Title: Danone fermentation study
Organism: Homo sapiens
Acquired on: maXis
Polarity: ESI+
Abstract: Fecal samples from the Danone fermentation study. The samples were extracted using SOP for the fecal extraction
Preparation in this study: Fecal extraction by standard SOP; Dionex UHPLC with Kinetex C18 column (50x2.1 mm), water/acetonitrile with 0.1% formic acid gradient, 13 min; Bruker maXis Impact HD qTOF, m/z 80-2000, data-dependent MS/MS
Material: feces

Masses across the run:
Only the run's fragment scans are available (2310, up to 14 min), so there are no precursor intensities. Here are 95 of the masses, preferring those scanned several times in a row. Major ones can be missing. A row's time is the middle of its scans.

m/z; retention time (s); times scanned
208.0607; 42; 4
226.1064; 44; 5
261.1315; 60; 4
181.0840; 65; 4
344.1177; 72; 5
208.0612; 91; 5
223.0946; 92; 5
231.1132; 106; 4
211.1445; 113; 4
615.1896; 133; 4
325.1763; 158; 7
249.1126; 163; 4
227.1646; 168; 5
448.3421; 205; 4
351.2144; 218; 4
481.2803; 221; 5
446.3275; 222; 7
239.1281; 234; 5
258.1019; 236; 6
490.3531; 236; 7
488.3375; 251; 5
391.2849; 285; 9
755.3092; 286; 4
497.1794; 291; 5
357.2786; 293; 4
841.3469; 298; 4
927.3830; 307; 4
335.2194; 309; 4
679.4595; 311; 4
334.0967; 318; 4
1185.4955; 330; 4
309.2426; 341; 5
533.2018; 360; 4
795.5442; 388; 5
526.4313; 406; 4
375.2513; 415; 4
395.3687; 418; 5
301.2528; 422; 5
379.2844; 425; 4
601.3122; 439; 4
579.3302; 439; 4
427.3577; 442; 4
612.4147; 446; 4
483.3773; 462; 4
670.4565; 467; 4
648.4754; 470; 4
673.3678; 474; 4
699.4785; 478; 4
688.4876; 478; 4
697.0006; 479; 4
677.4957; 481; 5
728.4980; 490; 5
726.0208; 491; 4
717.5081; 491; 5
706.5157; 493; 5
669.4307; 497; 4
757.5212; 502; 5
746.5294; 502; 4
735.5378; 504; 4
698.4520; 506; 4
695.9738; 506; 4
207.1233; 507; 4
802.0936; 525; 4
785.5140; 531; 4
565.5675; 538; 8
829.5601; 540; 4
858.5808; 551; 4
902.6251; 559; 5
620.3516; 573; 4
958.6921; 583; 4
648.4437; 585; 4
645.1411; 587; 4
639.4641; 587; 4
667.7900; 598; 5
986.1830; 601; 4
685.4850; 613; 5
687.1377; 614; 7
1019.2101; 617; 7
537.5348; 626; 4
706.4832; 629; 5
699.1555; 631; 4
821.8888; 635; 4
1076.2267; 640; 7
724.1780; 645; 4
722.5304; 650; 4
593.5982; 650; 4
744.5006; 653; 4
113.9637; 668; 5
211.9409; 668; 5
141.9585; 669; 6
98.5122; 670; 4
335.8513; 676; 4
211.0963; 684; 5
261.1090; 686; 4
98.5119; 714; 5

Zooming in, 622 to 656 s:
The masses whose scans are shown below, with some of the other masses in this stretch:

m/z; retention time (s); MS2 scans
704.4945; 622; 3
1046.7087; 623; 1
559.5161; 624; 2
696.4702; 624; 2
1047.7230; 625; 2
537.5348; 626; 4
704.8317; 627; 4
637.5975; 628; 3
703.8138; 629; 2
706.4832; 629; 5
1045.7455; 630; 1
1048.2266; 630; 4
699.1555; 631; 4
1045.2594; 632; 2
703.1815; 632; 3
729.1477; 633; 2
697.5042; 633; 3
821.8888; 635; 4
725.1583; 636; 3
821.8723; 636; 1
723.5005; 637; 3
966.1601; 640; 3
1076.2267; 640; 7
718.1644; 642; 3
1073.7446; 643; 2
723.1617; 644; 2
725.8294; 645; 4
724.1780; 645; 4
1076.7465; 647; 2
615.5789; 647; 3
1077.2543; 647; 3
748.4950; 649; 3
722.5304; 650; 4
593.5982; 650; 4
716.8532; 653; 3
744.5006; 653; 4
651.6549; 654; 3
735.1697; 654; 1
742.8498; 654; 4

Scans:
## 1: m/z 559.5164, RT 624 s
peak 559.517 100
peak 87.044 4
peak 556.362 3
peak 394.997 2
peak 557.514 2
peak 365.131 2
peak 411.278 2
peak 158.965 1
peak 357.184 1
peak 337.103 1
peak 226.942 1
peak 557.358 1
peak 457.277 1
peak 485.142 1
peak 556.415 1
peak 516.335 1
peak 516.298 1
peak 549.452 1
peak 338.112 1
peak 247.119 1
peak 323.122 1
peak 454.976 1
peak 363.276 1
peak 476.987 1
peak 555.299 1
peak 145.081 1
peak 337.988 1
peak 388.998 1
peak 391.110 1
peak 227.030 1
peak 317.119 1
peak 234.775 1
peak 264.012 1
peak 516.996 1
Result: Tentative composition C34H68N2NaO2+. Another ion of the same compound would help confirm this.

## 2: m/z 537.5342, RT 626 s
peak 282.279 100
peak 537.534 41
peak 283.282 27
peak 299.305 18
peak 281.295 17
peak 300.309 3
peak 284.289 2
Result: [M+H]+ of C34H68N2O2; a weak lead is N-[2-(hexadecanoylamino)ethyl]hexadecanamide, CCCCCCCCCCCCCCCC(=O)NCCNC(=O)CCCCCCCCCCCCCCC or something close to it. Estimated probability 0.68.
Peak assignments: m/z 281.295 C18H37N2+; m/z 282.279 C18H36NO+; m/z 537.534 C34H69N2O2+ precursor

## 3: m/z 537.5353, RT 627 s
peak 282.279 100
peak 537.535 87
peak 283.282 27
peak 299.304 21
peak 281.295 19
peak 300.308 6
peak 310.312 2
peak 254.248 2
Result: [M+H]+ of C34H68N2O2; a weak lead is N-[2-(hexadecanoylamino)ethyl]hexadecanamide, CCCCCCCCCCCCCCCC(=O)NCCNC(=O)CCCCCCCCCCCCCCC or something close to it. Estimated probability 0.68.
Peak assignments: m/z 281.295 C18H37N2+; m/z 282.279 C18H36NO+; m/z 537.535 C34H69N2O2+ precursor

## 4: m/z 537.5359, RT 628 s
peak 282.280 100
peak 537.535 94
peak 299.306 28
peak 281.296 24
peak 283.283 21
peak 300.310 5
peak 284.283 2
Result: [M+H]+ of C34H68N2O2; a weak lead is N-[2-(hexadecanoylamino)ethyl]hexadecanamide, CCCCCCCCCCCCCCCC(=O)NCCNC(=O)CCCCCCCCCCCCCCC or something close to it. Estimated probability 0.68.
Peak assignments: m/z 281.296 C18H37N2+; m/z 282.280 C18H36NO+; m/z 299.306 C18H39N2O+; m/z 537.535 C34H69N2O2+ precursor

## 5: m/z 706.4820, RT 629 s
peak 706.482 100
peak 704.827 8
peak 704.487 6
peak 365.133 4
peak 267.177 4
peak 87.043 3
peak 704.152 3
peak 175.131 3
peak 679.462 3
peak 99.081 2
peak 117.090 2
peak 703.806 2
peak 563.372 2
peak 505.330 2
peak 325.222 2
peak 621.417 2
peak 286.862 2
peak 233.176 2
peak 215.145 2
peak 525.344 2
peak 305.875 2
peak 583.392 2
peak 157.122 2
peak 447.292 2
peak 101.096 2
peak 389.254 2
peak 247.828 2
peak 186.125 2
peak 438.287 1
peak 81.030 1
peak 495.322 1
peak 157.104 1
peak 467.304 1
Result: By mass alone: 101.096 C6H13O+, 99.081 C6H11O+.

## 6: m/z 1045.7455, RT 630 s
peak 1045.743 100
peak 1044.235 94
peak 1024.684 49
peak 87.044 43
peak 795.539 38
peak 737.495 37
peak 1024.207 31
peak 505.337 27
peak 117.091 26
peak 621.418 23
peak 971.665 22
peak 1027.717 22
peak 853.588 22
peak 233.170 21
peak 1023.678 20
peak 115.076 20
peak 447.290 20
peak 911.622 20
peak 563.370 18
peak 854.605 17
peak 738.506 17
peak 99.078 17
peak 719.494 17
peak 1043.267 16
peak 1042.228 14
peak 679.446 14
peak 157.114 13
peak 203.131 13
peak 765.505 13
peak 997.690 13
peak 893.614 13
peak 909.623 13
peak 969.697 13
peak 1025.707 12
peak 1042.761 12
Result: By mass alone: 117.091 C6H13O2+, 87.044 C4H7O2+.

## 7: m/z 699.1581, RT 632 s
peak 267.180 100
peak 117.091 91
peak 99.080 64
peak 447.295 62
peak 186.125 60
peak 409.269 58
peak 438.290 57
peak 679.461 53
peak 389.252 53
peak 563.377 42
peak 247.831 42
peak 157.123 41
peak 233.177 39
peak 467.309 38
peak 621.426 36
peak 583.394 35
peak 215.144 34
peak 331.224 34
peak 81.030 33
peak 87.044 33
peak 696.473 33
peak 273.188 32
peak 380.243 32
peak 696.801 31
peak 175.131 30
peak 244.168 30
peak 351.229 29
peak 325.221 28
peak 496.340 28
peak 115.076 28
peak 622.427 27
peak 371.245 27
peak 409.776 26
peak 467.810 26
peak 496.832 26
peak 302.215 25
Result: By mass alone: 117.091 C6H13O2+, 87.044 C4H7O2+.

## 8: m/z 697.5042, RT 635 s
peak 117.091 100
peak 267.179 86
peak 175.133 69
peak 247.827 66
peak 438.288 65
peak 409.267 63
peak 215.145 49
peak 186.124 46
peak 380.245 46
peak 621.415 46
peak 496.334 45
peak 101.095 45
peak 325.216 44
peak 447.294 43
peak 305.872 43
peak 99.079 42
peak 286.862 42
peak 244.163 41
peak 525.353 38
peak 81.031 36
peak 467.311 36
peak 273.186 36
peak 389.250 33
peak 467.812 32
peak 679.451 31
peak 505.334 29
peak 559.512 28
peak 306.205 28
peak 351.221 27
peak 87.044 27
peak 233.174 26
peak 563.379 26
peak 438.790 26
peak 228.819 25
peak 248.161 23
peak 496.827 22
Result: By mass alone: 117.091 C6H13O2+, 87.044 C4H7O2+.

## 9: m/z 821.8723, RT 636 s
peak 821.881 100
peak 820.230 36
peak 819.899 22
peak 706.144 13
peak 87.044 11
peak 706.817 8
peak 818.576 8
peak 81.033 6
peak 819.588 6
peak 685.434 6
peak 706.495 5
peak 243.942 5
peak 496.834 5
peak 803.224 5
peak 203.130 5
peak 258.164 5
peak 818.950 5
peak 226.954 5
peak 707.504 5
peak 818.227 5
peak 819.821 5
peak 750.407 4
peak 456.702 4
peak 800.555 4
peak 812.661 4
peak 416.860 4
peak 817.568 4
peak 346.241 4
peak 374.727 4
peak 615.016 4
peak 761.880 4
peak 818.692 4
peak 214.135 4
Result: By mass alone: 87.044 C4H7O2+, 81.033 C5H5O+.

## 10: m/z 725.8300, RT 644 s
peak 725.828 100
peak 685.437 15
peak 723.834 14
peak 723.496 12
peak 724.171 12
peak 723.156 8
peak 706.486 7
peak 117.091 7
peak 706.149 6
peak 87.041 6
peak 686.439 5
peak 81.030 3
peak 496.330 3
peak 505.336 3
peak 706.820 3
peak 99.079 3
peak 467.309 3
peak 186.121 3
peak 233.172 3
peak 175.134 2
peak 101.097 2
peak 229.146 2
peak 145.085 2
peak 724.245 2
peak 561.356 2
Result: By mass alone: 117.091 C6H13O2+, 101.097 C6H13O+.

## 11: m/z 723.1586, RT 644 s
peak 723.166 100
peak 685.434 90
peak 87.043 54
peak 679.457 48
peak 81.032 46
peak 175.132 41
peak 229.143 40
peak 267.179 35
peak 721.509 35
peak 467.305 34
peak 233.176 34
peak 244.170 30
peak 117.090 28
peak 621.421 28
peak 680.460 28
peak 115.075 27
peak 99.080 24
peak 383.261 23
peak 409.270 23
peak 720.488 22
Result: By mass alone: 115.075 C6H11O2+, 99.080 C6H11O+.

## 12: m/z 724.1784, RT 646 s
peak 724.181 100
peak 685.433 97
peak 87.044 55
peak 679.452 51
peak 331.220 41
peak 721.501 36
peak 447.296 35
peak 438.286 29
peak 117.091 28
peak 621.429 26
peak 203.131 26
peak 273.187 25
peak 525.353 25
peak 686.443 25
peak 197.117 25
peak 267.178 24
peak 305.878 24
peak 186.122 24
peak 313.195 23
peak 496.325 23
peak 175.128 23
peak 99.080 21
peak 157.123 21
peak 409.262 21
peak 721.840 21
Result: By mass alone: 157.123 C9H17O2+, 117.091 C6H13O2+, 99.080 C6H11O+, 87.044 C4H7O2+.

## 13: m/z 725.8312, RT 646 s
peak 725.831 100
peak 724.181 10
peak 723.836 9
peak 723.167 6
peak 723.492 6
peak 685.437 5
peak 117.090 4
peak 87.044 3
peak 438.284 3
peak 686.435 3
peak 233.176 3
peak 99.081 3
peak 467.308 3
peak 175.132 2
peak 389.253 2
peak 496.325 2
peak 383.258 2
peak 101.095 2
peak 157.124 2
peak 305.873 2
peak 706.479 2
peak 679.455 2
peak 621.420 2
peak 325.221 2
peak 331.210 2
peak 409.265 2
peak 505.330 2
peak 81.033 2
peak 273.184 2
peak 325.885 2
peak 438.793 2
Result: By mass alone: 99.081 C6H11O+, 87.044 C4H7O2+.

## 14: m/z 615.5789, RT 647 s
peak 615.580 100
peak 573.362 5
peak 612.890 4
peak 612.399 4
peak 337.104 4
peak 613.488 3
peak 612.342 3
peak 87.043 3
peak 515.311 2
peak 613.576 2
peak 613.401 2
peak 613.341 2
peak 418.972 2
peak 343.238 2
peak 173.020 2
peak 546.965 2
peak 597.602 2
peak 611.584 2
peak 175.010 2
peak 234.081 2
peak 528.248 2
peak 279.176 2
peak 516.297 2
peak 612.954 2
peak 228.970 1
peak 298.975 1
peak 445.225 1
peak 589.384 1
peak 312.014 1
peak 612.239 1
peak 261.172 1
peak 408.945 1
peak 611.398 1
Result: Tentative composition C38H76N2NaO2+. Another ion of the same compound would help confirm this.

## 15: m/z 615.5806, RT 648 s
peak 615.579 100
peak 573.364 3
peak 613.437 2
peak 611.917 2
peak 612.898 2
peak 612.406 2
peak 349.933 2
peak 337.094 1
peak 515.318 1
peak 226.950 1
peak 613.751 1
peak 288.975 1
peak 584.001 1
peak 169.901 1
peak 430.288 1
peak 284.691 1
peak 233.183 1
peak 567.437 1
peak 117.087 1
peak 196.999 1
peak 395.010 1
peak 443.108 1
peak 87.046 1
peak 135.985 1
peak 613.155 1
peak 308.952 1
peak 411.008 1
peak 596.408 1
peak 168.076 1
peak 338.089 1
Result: Tentative composition C38H76N2NaO2+. Another ion of the same compound would help confirm this.

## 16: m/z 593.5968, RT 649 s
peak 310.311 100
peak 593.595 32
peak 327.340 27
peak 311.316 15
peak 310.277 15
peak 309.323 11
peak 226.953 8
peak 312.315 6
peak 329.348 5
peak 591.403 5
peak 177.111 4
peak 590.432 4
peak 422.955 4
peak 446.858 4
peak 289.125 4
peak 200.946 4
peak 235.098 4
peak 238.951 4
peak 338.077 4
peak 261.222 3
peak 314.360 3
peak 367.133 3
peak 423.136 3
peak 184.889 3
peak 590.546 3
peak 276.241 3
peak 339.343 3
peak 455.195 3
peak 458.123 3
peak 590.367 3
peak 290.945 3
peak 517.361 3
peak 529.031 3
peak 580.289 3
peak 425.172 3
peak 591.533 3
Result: Ion C38H77N2O2+, likely [M+H]+ of C38H76N2O2; structure open. A better scan would help confirm this. Estimated probability 0.81.
Chance of each structure for C38H76N2O2 [M+H]+: CCCCCCCCCCCCCCCCCC(=O)NCCNC(=O)CCCCCCCCCCCCCCCCC 0.35; CC(C)CCCCCCCCCCCCCCC(=O)NCCNC(=O)CCCCCCCCCCCCCCC(C)C 0.08; not listed 0.57
Peak assignments: m/z 310.311 C20H40NO+; m/z 593.595 C38H77N2O2+ precursor

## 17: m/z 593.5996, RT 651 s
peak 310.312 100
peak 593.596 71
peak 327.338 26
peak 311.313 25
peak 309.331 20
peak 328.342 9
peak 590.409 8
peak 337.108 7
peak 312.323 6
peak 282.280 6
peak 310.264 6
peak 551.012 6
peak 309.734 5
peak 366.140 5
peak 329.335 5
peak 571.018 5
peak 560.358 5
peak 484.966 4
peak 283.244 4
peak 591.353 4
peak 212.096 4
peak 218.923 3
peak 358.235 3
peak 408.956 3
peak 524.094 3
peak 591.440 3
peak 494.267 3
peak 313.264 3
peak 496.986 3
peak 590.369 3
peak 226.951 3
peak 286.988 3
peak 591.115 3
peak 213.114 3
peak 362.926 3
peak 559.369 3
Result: Tentative composition C38H77N2O2+. A better scan would help confirm this.

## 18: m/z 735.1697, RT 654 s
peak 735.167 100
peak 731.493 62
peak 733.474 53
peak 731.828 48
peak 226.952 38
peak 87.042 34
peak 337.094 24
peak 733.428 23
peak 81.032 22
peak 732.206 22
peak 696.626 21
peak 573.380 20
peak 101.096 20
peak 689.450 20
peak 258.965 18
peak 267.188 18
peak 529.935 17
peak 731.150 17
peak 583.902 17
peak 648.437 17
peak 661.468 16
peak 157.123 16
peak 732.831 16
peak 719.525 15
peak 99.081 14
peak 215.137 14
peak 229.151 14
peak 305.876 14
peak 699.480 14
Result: By mass alone: 101.096 C6H13O+, 99.081 C6H11O+.

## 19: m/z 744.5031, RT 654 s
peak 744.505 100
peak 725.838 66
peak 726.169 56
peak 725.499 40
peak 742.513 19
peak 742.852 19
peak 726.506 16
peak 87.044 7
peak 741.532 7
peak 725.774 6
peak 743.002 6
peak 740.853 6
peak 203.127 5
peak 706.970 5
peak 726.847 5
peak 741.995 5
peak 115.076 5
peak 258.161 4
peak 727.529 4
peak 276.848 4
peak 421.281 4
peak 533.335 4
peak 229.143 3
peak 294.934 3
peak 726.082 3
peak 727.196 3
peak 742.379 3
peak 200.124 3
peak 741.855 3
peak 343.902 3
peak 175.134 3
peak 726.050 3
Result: By mass alone: 115.076 C6H11O2+, 87.044 C4H7O2+.

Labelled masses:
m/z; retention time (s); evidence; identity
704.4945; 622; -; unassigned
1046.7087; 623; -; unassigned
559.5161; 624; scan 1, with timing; probably [M+Na]+ of the molecule that gives 537.5348 (tentatively N-[2-(hexadecanoylamino)ethyl]hexadecanamide or an isomer), usually a lab contaminant
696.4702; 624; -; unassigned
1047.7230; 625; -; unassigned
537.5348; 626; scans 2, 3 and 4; tentatively N-[2-(hexadecanoylamino)ethyl]hexadecanamide or an isomer, C34H68N2O2 [M+H]+, usually a lab contaminant
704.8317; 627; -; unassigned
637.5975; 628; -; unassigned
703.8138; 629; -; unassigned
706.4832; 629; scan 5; unassigned
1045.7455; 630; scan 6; unassigned
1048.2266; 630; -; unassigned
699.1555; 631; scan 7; unassigned
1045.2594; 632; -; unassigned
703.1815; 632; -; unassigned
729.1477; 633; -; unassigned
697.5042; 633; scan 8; unassigned
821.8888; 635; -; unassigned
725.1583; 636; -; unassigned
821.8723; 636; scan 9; unassigned
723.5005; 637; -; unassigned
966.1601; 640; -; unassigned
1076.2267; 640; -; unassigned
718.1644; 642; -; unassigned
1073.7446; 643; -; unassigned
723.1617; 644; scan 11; unassigned
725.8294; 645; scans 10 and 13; unassigned
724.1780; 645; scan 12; unassigned
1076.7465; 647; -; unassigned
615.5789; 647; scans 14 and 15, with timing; probably [M+Na]+ of the molecule that gives 593.5982 (C38H76N2O2)
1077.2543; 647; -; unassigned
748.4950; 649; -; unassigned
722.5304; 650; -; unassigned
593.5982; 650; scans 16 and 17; probably C38H76N2O2 [M+H]+
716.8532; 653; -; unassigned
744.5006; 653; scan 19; unassigned
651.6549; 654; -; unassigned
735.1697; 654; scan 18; unassigned
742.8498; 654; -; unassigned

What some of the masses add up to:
- At 626 s, 2 masses probably come from one molecule, tentatively N-[2-(hexadecanoylamino)ethyl]hexadecanamide or an isomer (C34H68N2O2), usually a lab contaminant: 537.5348 [M+H]+ and 559.5161 [M+Na]+.
- At 650 s, 2 masses probably come from one molecule, C38H76N2O2: 593.5982 [M+H]+ and 615.5789 [M+Na]+.